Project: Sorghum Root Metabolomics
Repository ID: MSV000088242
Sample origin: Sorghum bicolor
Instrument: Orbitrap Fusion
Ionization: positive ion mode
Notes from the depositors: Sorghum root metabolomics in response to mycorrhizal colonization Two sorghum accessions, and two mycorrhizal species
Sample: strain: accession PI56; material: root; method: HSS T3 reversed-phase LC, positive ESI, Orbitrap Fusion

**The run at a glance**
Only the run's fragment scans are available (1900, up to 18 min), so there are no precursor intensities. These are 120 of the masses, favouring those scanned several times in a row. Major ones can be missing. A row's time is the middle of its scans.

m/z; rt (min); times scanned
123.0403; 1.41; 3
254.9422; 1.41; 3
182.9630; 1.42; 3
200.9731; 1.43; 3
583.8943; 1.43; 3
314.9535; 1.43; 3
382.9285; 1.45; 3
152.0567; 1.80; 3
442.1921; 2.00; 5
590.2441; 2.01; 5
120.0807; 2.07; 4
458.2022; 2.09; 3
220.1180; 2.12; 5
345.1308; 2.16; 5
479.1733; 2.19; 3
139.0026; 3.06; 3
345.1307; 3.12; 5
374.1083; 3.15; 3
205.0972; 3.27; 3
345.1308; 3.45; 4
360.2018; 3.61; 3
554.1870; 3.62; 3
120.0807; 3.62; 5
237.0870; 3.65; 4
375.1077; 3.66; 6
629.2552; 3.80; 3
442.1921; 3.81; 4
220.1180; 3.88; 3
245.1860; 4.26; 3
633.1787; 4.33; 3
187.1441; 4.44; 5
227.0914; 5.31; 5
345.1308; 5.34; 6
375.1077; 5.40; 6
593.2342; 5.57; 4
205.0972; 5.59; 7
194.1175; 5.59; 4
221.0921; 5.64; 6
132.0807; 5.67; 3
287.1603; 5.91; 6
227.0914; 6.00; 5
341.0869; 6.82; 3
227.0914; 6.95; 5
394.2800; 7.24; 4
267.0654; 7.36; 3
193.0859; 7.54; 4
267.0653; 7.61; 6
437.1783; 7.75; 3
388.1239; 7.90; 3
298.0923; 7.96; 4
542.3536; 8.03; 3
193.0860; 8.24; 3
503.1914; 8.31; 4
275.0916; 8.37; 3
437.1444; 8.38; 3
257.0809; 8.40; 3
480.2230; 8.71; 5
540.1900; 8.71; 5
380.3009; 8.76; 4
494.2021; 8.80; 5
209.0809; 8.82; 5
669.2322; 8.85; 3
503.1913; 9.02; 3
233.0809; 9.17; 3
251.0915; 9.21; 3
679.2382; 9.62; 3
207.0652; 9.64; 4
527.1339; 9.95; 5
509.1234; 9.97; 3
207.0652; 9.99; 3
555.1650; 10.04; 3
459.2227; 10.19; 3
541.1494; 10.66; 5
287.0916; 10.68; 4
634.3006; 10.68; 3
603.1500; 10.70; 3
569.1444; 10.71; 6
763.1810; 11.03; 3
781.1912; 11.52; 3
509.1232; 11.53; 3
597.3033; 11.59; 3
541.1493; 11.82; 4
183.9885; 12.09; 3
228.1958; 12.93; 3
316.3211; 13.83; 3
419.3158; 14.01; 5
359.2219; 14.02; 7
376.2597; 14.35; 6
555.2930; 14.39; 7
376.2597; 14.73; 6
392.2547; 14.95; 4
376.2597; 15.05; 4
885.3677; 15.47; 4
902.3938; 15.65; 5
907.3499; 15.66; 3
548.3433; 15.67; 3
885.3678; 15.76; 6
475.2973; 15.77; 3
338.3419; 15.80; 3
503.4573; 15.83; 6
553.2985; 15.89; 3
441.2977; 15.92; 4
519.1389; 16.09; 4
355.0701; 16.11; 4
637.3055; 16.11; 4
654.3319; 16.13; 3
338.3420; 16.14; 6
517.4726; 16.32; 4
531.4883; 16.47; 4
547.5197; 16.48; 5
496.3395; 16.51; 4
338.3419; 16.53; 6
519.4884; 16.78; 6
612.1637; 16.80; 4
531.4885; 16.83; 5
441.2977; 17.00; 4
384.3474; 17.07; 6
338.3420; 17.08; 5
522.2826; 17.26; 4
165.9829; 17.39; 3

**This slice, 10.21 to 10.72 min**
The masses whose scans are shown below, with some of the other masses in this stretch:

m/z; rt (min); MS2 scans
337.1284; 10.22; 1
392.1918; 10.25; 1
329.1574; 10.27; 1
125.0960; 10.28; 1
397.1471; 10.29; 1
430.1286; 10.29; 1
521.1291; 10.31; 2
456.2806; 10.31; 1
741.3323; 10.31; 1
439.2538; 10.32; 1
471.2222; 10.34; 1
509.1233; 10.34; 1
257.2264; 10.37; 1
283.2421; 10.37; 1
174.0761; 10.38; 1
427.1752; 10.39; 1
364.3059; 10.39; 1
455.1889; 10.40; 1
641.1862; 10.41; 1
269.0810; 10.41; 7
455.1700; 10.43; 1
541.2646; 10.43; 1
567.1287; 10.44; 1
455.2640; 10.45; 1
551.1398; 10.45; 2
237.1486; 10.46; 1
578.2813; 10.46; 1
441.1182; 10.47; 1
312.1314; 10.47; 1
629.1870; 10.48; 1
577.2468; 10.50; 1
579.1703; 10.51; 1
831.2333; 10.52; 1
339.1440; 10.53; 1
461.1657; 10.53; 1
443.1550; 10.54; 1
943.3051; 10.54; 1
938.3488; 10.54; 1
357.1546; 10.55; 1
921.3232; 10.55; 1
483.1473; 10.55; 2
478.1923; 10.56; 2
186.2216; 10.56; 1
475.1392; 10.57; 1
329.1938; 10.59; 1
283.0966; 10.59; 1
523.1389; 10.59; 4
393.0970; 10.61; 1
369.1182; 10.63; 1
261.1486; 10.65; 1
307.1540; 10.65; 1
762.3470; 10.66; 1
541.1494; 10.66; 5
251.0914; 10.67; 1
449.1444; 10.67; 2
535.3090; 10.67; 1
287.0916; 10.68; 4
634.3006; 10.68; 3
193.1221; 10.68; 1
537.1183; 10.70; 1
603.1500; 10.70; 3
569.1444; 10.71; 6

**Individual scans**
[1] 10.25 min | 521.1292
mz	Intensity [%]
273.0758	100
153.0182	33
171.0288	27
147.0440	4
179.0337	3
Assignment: Ion formula C24H25O13+; adduct and structure open. Likely class: Flavonoids.
Peak formulas, by exact mass:
147.0440 = C9H7O2+
153.0182 = C7H5O4+
171.0288 = C7H7O5+
273.0758 = C15H13O5+

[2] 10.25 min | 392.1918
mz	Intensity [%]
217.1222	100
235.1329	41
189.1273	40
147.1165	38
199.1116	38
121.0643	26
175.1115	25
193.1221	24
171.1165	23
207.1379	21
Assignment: Likely CC(CC=CCC(C)C(CC(=O)O)OC(=O)CC(=O)O)C(O)CC(=O)O or a close isomer (C17H26O9, [M+NH4]+).
Peak formulas, by exact mass:
121.0643 = C8H9O+
147.1165 = C11H15+
171.1165 = C13H15+
175.1115 = C12H15O+
189.1273 = C13H17O+
193.1221 = C12H17O2+ (C5H13NO7 lost)
199.1116 = C14H15O+
207.1379 = C13H19O2+ (C4H11NO7 lost)
217.1222 = C14H17O2+
235.1329 = C14H19O3+

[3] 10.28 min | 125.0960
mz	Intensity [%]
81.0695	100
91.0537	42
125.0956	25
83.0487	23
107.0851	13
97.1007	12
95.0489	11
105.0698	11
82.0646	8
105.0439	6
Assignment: Ion formula C8H13O+; adduct and structure open.
Peak formulas, by exact mass:
81.0695 = C6H9+ (C2H4O lost)
83.0487 = C5H7O+ (C3H6 lost)
91.0537 = C7H7+
95.0489 = C6H7O+ (C2H6 lost)
97.1007 = C7H13+ (CO lost)
107.0851 = C8H11+ (H2O lost)
125.0956 = precursor

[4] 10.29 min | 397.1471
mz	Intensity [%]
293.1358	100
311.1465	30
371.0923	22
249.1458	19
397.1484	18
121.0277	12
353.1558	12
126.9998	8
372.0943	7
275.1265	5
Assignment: Comes out with scan 2, and the two masses fit one molecule, C17H26O9, as [M+NH4]+ there and [M+Na]+ here. So this ion is probably C17H26NaO9+.
Peak formulas, by exact mass:
121.0277 = C7H5O2+
126.9998 = C3H4NaO4+
249.1458 = C13H22NaO3+ (C4H4O6 lost)
275.1265 = C16H19O4+
293.1358 = C14H22NaO5+ (C3H4O4 lost)
311.1465 = C14H24NaO6+ (C3H2O3 lost)
353.1558 = C16H26NaO7+ (CO2 lost)
397.1484 = precursor

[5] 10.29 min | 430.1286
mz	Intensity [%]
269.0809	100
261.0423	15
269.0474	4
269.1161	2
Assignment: Ion formula probably C25H20NO6+. Likely class: Coumarins and derivatives.
Peak formulas, by exact mass:
269.0809 = C16H13O4+ (C9H7NO2 lost)

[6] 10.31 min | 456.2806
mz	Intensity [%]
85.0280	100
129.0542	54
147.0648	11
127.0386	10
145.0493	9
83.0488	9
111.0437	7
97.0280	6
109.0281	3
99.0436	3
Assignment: [M+NH4]+ of C20H38O10; a weak lead is CCCCCCCCOC1OC(COC2OC(C)C(O)C(O)C2O)C(O)C(O)C1O or something close to it. Likely class: Fatty Acyls.
Peak formulas, by exact mass:
83.0488 = C5H7O+
85.0280 = C4H5O2+
97.0280 = C5H5O2+
111.0437 = C6H7O2+
127.0386 = C6H7O3+
129.0542 = C6H9O3+
145.0493 = C6H9O4+
147.0648 = C6H11O4+
Ranked candidates for C20H38O10 [M+NH4]+:
CCCCCCCCOC1OC(COC2OC(C)C(O)C(O)C2O)C(O)C(O)C1O, p=0.17
CCCCCCCCOC1OC(CO)C(O)C(O)C1OC1OC(C)C(O)C(O)C1O, p=0.05
CCCCCCCCOC1OC(CO)C(OC2OC(C)C(O)C(O)C2O)C(O)C1O, p=0.05
CCCCCCCCOC1OC(CO)C(O)C(OC2OC(C)C(O)C(O)C2O)C1O, p=0.04
other, p=0.69

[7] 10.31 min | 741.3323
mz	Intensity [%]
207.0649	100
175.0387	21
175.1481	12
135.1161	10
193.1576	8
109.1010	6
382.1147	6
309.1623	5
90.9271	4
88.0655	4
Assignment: Ion formula C36H53O16+; adduct and structure open.
Peak formulas, by exact mass:
109.1010 = C8H13+
135.1161 = C10H15+
175.0387 = C10H7O3+
175.1481 = C13H19+
193.1576 = C13H21O+
207.0649 = C11H11O4+
309.1623 = C24H21+

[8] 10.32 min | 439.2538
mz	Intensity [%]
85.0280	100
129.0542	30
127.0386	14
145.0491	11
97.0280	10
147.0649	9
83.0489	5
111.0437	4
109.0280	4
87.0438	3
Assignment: Appears at about the same time as scan 6, and together they fit one molecule, C20H38O10, as [M+NH4]+ there and [M+H]+ here. That would make the ion C20H39O10+.
Peak formulas, by exact mass:
83.0489 = C5H7O+
85.0280 = C4H5O2+
97.0280 = C5H5O2+
127.0386 = C6H7O3+
129.0542 = C6H9O3+
145.0491 = C6H9O4+
147.0649 = C6H11O4+
Ranked candidates for C20H38O10 [M+H]+:
CCCCCCCCOC1OC(CO)C(O)C(O)C1OC1OC(C)C(O)C(O)C1O, p=0.11
CCCCCCCCOC1OC(CO)C(OC2OC(C)C(O)C(O)C2O)C(O)C1O, p=0.04
CCCCCCCCOC1OC(COC2OC(C)C(O)C(O)C2O)C(O)C(O)C1O, p=0.04
CCCCCCCCOC1OC(CO)C(O)C(OC2OC(C)C(O)C(O)C2O)C1O, p=0.03
other, p=0.78

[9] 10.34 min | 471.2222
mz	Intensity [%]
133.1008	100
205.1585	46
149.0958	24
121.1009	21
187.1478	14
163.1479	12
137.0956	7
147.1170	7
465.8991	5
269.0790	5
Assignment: Ion formula probably C23H35O10+.
Peak formulas, by exact mass:
121.1009 = C9H13+
133.1008 = C10H13+
137.0956 = C9H13O+
147.1170 = C11H15+
149.0958 = C10H13O+
163.1479 = C12H19+
187.1478 = C14H19+
205.1585 = C14H21O+

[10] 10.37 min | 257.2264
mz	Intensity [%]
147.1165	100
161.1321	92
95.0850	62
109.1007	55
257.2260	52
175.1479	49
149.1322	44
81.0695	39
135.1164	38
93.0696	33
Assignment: Ion formula C19H29+; adduct and structure open. Likely class: Steroids and steroid derivatives.
Peak formulas, by exact mass:
81.0695 = C6H9+ (C13H20 lost)
93.0696 = C7H9+ (C12H20 lost)
95.0850 = C7H11+ (C12H18 lost)
109.1007 = C8H13+ (C11H16 lost)
135.1164 = C10H15+ (C9H14 lost)
147.1165 = C11H15+ (C8H14 lost)
149.1322 = C11H17+ (C8H12 lost)
161.1321 = C12H17+ (C7H12 lost)
175.1479 = C13H19+ (C6H10 lost)
257.2260 = precursor
Ranked candidates:
Androstane-3,17-diol, CC12CCC3C(CCC4CC(O)CCC43C)C1CCC2O as [M+H-2H2O]+, p=0.11
CC12CCCC1C1CC=C3CC(O)CCC3(C)C1CC2 as [M+H-H2O]+, p=0.09
CC12CCCC=C1CCC1C2CCC2(C)C(O)CCC12 as [M+H-H2O]+, p=0.09
other, p=0.71

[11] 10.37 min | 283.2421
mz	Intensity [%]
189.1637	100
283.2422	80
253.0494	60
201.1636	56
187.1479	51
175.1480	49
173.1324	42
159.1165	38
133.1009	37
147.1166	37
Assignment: Ion formula C21H31+; adduct and structure open.
Peak formulas, by exact mass:
133.1009 = C10H13+ (C11H18 lost)
147.1166 = C11H15+ (C10H16 lost)
159.1165 = C12H15+ (C9H16 lost)
173.1324 = C13H17+ (C8H14 lost)
175.1480 = C13H19+ (C8H12 lost)
187.1479 = C14H19+ (C7H12 lost)
189.1637 = C14H21+ (C7H10 lost)
201.1636 = C15H21+ (C6H10 lost)
283.2422 = precursor
Ranked candidates for C21H34O2 [M+H-2H2O]+:
C=CC1CCC2C3C(O)CC4CC(O)CCC4(C)C3CCC12C, p=0.08
C=CC1CCC2C3CCC4CC(O)CCC4(C)C3CC(O)C12C, p=0.08
other, p=0.84

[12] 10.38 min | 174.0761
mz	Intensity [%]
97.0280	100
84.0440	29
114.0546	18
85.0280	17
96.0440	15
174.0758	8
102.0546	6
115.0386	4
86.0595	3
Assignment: Ion formula C7H12NO4+; adduct and structure open. Likely class: Organooxygen compounds.
Peak formulas, by exact mass:
84.0440 = C4H6NO+ (C3H6O3 lost)
85.0280 = C4H5O2+ (C3H7NO2 lost)
96.0440 = C5H6NO+ (C2H6O3 lost)
97.0280 = C5H5O2+ (C2H7NO2 lost)
102.0546 = C4H8NO2+ (C3H4O2 lost)
114.0546 = C5H8NO2+ (C2H4O2 lost)
115.0386 = C5H7O3+ (C2H5NO lost)
174.0758 = precursor

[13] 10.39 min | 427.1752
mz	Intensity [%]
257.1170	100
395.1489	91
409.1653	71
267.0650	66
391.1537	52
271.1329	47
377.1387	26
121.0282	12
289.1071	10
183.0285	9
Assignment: Ion formula C24H27O7+; adduct and structure open.
Peak formulas, by exact mass:
121.0282 = C7H5O2+
183.0285 = C8H7O5+
257.1170 = C16H17O3+ (C8H10O4 lost)
267.0650 = C16H11O4+ (C8H16O3 lost)
271.1329 = C17H19O3+ (C7H8O4 lost)
289.1071 = C16H17O5+ (C8H10O2 lost)
391.1537 = C24H23O5+ (2 H2O lost)
395.1489 = C23H23O6+ (CH4O lost)
Ranked candidates for C24H26O7 [M+H]+:
COC(=O)C1(CC=C(C)C)OC(C)(C)C2CC(=O)C=C3C(=O)c4c(O)cccc4OC321, p=0.14
other, p=0.86

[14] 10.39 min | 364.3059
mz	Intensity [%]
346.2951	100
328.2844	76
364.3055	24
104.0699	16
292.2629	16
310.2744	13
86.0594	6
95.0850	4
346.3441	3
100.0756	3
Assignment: Likely formula C19H41NO5 ([M+H]+, ion C19H42NO5+).
Peak formulas, by exact mass:
86.0594 = C4H8NO+
95.0850 = C7H11+
104.0699 = C4H10NO2+
292.2629 = C19H34NO+
328.2844 = C19H38NO3+ (2 H2O lost)
346.2951 = C19H40NO4+ (H2O lost)
364.3055 = precursor
Ranked candidates for C19H41NO5 [M+H]+:
1-amino-11,15-dimethylheptadeca-2,4,5,13,14-pentol, CCC(C)C(O)C(O)CC(C)CCCCCC(O)C(O)CC(O)CN, p=0.13
other, p=0.87

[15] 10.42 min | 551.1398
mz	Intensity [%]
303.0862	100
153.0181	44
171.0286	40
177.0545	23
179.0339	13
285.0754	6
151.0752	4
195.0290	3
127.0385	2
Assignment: Likely formula C25H26O14 ([M+H]+, ion C25H27O14+). Likely class: Flavonoids.
Peak formulas, by exact mass:
151.0752 = C9H11O2+
153.0181 = C7H5O4+
171.0286 = C7H7O5+
177.0545 = C10H9O3+
179.0339 = C9H7O4+
285.0754 = C16H13O5+
303.0862 = C16H15O6+
Ranked candidates for C25H26O14 [M+H]+:
COc1ccc(C2CC(=O)c3c(O)cc(OC4OC(COC(=O)CC(=O)O)C(O)C(O)C4O)cc3O2)cc1O (in silico), p=0.19
other, p=0.81

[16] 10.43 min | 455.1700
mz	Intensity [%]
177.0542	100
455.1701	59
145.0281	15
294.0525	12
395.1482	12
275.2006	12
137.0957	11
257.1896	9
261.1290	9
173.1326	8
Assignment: Mass differences fit C2H4O2 to 395.1482. Fragments with one fitting formula: 137.0957 C9H13O+.

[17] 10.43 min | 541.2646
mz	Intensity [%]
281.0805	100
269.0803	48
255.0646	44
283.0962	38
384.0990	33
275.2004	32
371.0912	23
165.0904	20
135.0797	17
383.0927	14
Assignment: Ion formula probably C27H41O11+.
Peak formulas, by exact mass:
135.0797 = C9H11O+
165.0904 = C10H13O2+
255.0646 = C15H11O4+
269.0803 = C16H13O4+
275.2004 = C18H27O2+
281.0805 = C17H13O4+
283.0962 = C17H15O4+

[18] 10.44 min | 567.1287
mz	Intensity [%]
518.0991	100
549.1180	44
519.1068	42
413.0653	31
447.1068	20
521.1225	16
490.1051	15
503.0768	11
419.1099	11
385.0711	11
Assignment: Likely formula C32H22O10 ([M+H]+, ion C32H23O10+).
Peak formulas, by exact mass:
413.0653 = C24H13O7+ (C8H10O3 lost)
447.1068 = C25H19O8+ (C7H4O2 lost)
518.0991 = C31H18O8+•
519.1068 = C31H19O8+ (CH4O2 lost)
521.1225 = C31H21O8+ (CH2O2 lost)

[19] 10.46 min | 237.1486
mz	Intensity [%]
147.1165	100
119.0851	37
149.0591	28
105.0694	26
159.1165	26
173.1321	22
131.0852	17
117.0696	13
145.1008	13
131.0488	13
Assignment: Ion formula C14H21O3+; adduct and structure open.
Peak formulas, by exact mass:
105.0694 = C8H9+ (C6H12O3 lost)
117.0696 = C9H9+ (C5H12O3 lost)
119.0851 = C9H11+ (C5H10O3 lost)
131.0852 = C10H11+ (C4H10O3 lost)
145.1008 = C11H13+ (C3H8O3 lost)
147.1165 = C11H15+ (C3H6O3 lost)
149.0591 = C9H9O2+ (C5H12O lost)
159.1165 = C12H15+ (C2H6O3 lost)
173.1321 = C13H17+ (CH2O2 + H2O lost)

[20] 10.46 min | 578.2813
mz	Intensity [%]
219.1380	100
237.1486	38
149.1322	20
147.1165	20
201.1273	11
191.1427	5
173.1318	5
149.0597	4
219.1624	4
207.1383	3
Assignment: Likely formula C26H40O13 ([M+NH4]+, ion C26H44NO13+).
Peak formulas, by exact mass:
147.1165 = C11H15+
149.0597 = C9H9O2+
149.1322 = C11H17+
173.1318 = C13H17+
191.1427 = C13H19O+
201.1273 = C14H17O+
219.1380 = C14H19O2+
237.1486 = C14H21O3+

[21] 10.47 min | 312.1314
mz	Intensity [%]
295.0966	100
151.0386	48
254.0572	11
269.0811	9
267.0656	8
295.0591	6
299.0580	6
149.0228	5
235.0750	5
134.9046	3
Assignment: Ion formula probably C19H19O4+. The selected precursor is its M+1 isotope peak.

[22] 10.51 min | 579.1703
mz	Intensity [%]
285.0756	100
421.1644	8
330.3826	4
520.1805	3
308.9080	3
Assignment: Ion formula probably C27H31O14+.
Peak formulas, by exact mass:
285.0756 = C16H13O5+
421.1644 = C25H25O6+ (C2H6O8 lost)
Ranked candidates for C27H30O14 [M+H]+:
COc1cc(O)c2c(=O)cc(-c3ccc(OC4OCC(O)C(OC5OC(CO)C(O)C(O)C5O)C4O)cc3)oc2c1, p=0.07
COc1ccc(-c2coc3cc(OC4OC(CO)C(O)C(O)C4OC4OCC(O)(CO)C4O)cc(O)c3c2=O)cc1, p=0.05
COc1cc(O)c2c(=O)cc(-c3ccc(OC4OC(CO)C(O)C(OC5OCC(O)C(O)C5O)C4O)cc3)oc2c1, p=0.03
other, p=0.85

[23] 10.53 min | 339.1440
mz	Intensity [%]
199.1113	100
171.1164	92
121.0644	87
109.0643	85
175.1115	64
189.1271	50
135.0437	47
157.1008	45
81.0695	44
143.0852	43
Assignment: Likely formula C17H22O7 ([M+H]+, ion C17H23O7+).
Peak formulas, by exact mass:
81.0695 = C6H9+
109.0643 = C7H9O+
121.0644 = C8H9O+
135.0437 = C8H7O2+
143.0852 = C11H11+ (C6H12O7 lost)
157.1008 = C12H13+ (C5H10O7 lost)
171.1164 = C13H15+ (C4H8O7 lost)
175.1115 = C12H15O+ (C5H8O6 lost)
189.1271 = C13H17O+ (C4H6O6 lost)
199.1113 = C14H15O+ (C3H8O6 lost)

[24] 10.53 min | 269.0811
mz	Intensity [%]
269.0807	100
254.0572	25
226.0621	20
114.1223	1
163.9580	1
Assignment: Likely formula C16H12O4 ([M+H]+, ion C16H13O4+). Likely class: Flavonoids.
Peak formulas, by exact mass:
226.0621 = C14H10O3+•
254.0572 = C15H10O4+•
269.0807 = precursor
Ranked candidates for C16H12O4 [M+H]+:
Tectochrysin, COc1cc(O)c2c(=O)cc(-c3ccccc3)oc2c1, p=0.11
Trigraecum, COc1cc2c(=O)cc(-c3ccccc3)oc2cc1O, p=0.04
2-(5-hydroxy-2-methoxyphenyl)chromen-4-one, COc1ccc(O)cc1-c1cc(=O)c2ccccc2o1, p=0.03
other, p=0.82

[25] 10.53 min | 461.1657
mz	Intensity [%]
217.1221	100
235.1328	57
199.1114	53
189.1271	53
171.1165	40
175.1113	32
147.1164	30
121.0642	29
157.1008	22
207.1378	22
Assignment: Ion formula probably C20H29O12+. This ion alone may not settle the call.
Peak formulas, by exact mass:
121.0642 = C8H9O+
147.1164 = C11H15+
157.1008 = C12H13+
171.1165 = C13H15+
175.1113 = C12H15O+
189.1271 = C13H17O+
199.1114 = C14H15O+
207.1378 = C13H19O2+
217.1221 = C14H17O2+
235.1328 = C14H19O3+

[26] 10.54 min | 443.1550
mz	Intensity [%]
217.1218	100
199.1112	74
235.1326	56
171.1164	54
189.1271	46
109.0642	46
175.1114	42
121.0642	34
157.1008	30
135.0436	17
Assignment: Level 4: C20H26O11 | [M+H]+.
Peak formulas, by exact mass:
109.0642 = C7H9O+
121.0642 = C8H9O+
135.0436 = C8H7O2+
157.1008 = C12H13+
171.1164 = C13H15+
175.1114 = C12H15O+
189.1271 = C13H17O+
199.1112 = C14H15O+
217.1218 = C14H17O2+
235.1326 = C14H19O3+

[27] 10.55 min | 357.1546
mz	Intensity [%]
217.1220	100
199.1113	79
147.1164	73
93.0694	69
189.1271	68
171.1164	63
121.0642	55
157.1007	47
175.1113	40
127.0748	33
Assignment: Likely formula C17H24O8 ([M+H]+, ion C17H25O8+).
Peak formulas, by exact mass:
93.0694 = C7H9+
121.0642 = C8H9O+
127.0748 = C7H11O2+
147.1164 = C11H15+
157.1007 = C12H13+
171.1164 = C13H15+ (C4H10O8 lost)
175.1113 = C12H15O+ (C5H10O7 lost)
189.1271 = C13H17O+ (C4H8O7 lost)
199.1113 = C14H15O+
217.1220 = C14H17O2+ (C3H8O6 lost)

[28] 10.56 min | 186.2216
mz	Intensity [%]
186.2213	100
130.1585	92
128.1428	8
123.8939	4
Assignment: Ion formula C12H28N+; adduct and structure open. Likely class: Organonitrogen compounds.
Peak formulas, by exact mass:
128.1428 = C8H18N+ (C4H10 lost)
130.1585 = C8H20N+ (C4H8 lost)
186.2213 = precursor

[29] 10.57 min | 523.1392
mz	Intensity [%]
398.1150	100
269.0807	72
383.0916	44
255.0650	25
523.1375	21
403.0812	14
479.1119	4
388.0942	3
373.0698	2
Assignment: Ranked ion formulas (unconfirmed): C26H28NaO8S+ 0.15.

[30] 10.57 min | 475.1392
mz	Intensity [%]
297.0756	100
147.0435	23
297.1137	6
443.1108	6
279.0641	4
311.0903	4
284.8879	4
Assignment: Ion formula probably C27H23O8+.
Peak formulas, by exact mass:
147.0435 = C9H7O2+
279.0641 = C17H11O4+ (C10H12O4 lost)
297.0756 = C17H13O5+ (C10H10O3 lost)
311.0903 = C18H15O5+ (C9H8O3 lost)
443.1108 = C26H19O7+ (CH4O lost)

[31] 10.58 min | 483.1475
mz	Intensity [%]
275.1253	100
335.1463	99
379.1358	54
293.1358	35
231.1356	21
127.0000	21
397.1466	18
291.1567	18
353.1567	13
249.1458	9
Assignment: Likely formula C20H28O12 ([M+Na]+, ion C20H28NaO12+).
Peak formulas, by exact mass:
127.0000 = C3H4NaO4+
231.1356 = C13H20NaO2+
249.1458 = C13H22NaO3+
275.1253 = C14H20NaO4+
291.1567 = C15H24NaO4+ (C5H4O8 lost)
293.1358 = C14H22NaO5+ (C6H6O7 lost)
335.1463 = C16H24NaO6+ (C4H4O6 lost)
353.1567 = C16H26NaO7+ (C4H2O5 lost)
379.1358 = C17H24NaO8+ (C3H4O4 lost)
397.1466 = C17H26NaO9+ (C3H2O3 lost)

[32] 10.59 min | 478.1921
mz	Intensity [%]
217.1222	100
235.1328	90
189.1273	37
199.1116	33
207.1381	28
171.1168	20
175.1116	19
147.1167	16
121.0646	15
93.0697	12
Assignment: Appears at about the same time as scan 31, and the two masses fit one molecule, C20H28O12, as [M+Na]+ there and [M+NH4]+ here. The ion is then C20H32NO12+.
Peak formulas, by exact mass:
93.0697 = C7H9+
121.0646 = C8H9O+
147.1167 = C11H15+
171.1168 = C13H15+
175.1116 = C12H15O+
189.1273 = C13H17O+
199.1116 = C14H15O+
207.1381 = C13H19O2+
217.1222 = C14H17O2+
235.1328 = C14H19O3+

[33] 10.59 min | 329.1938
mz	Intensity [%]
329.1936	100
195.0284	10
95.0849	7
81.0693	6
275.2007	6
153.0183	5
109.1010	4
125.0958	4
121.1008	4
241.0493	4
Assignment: Fragments with one fitting formula: 125.0958 C8H13O+, 121.1008 C9H13+, 109.1010 C8H13+, 95.0849 C7H11+, 81.0693 C6H9+.

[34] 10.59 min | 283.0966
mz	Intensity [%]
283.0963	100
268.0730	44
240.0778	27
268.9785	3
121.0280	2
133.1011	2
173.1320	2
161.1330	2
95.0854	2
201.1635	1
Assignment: Ion formula C17H15O4+; adduct and structure open. Likely class: Flavonoids.
Peak formulas, by exact mass:
121.0280 = C7H5O2+ (C10H10O2 lost)
240.0778 = C15H12O3+•
268.0730 = C16H12O4+•
283.0963 = precursor

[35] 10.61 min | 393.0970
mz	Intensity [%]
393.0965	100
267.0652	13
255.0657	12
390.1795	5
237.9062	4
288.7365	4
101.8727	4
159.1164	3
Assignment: Ion formula probably C22H17O7+.

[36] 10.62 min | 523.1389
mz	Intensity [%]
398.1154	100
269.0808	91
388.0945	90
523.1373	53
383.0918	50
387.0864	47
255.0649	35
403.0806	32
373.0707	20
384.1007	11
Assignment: Ion formula probably C31H23O8+. This ion alone may not settle the call.

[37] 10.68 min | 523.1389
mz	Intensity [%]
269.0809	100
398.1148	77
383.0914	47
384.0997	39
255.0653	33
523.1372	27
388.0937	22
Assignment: Ion formula probably C31H23O8+. This ion alone may not settle the call.
Peak formulas, by exact mass:
255.0653 = C15H11O4+
269.0809 = C16H13O4+
383.0914 = C24H15O5+ (C7H8O3 lost)
388.0937 = C23H16O6+•
398.1148 = C25H18O5+•
523.1372 = precursor

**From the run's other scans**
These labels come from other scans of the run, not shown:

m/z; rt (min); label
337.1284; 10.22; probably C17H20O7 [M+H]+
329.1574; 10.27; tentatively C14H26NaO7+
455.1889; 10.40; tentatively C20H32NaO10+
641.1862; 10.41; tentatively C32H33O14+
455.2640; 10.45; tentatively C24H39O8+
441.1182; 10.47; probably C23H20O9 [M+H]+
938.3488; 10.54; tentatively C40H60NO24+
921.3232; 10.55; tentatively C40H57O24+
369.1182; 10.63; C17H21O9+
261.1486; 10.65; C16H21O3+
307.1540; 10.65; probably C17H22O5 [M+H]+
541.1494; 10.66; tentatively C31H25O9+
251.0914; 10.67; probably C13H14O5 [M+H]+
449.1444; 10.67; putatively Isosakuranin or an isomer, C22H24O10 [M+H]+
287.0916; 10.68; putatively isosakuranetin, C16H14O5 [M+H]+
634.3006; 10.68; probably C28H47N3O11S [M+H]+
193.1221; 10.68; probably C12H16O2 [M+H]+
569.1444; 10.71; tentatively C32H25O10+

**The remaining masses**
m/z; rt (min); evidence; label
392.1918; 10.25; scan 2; likely CC(CC=CCC(C)C(CC(=O)O)OC(=O)CC(=O)O)C(O)CC(=O)O or an isomer, C17H26O9 [M+NH4]+
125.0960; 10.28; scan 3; C8H13O+
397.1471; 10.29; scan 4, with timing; probably [M+Na]+ of the molecule that gives 392.1918 (C17H26O9)
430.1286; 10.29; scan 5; tentatively C25H20NO6+
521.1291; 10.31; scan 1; C24H25O13+
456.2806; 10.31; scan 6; tentatively CCCCCCCCOC1OC(COC2OC(C)C(O)C(O)C2O)C(O)C(O)C1O or an isomer, C20H38O10 [M+NH4]+
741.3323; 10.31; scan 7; C36H53O16+
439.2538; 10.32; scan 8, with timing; probably [M+H]+ of the molecule that gives 456.2806 (C20H38O10)
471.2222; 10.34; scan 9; tentatively C23H35O10+
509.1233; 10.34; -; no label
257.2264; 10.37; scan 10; C19H29+
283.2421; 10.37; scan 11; C21H31+
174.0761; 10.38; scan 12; C7H12NO4+
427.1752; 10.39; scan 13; C24H27O7+
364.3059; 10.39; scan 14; probably C19H41NO5 [M+H]+
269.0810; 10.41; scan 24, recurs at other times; probably C16H12O4 [M+H]+ (perhaps background, or a peak's tail)
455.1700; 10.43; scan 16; no label
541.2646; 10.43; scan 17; tentatively C27H41O11+
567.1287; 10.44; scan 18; probably C32H22O10 [M+H]+
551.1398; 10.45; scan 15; probably C25H26O14 [M+H]+
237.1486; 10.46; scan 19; C14H21O3+
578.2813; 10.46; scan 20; probably C26H40O13 [M+NH4]+
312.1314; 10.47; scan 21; perhaps an isotope peak of C19H19O4+
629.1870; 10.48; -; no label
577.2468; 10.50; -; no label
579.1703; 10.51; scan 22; tentatively C27H31O14+
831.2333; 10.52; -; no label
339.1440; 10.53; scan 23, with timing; probably [M+H-H2O]+ of the molecule that gives 357.1546 (C17H24O8)
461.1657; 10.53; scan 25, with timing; probably [M+H]+ of the molecule that gives 483.1473 (C20H28O12)
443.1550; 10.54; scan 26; probably C20H26O11 [M+H]+
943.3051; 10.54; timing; probably [2M+Na]+ of the molecule that gives 483.1473 (C20H28O12)
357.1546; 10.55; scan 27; probably C17H24O8 [M+H]+
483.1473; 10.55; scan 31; probably C20H28O12 [M+Na]+
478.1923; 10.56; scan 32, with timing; probably [M+NH4]+ of the molecule that gives 483.1473 (C20H28O12)
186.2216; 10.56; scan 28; C12H28N+
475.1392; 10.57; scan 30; tentatively C27H23O8+
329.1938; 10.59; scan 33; no label
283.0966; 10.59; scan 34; C17H15O4+
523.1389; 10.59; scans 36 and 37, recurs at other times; tentatively C31H23O8+ (perhaps background, or a peak's tail)
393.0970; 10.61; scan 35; tentatively C22H17O7+
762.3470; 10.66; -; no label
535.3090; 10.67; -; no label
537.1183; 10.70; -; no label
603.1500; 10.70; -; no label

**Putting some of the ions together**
- At 10.25 min, 2 masses probably come from one molecule, likely CC(CC=CCC(C)C(CC(=O)O)OC(=O)CC(=O)O)C(O)CC(=O)O or an isomer (C17H26O9): 392.1918 [M+NH4]+ and 397.1471 [M+Na]+.
- At 10.31 min, 2 masses probably come from one molecule, tentatively CCCCCCCCOC1OC(COC2OC(C)C(O)C(O)C2O)C(O)C(O)C1O or an isomer (C20H38O10): 456.2806 [M+NH4]+ and 439.2538 [M+H]+.
- At 10.55 min, 2 masses probably come from one molecule, C17H24O8: 357.1546 [M+H]+ and 339.1440 [M+H-H2O]+.
- At 10.55 min, 4 masses probably come from one molecule, C20H28O12: 483.1473 [M+Na]+, 461.1657 [M+H]+, 478.1923 [M+NH4]+ and 943.3051 [2M+Na]+.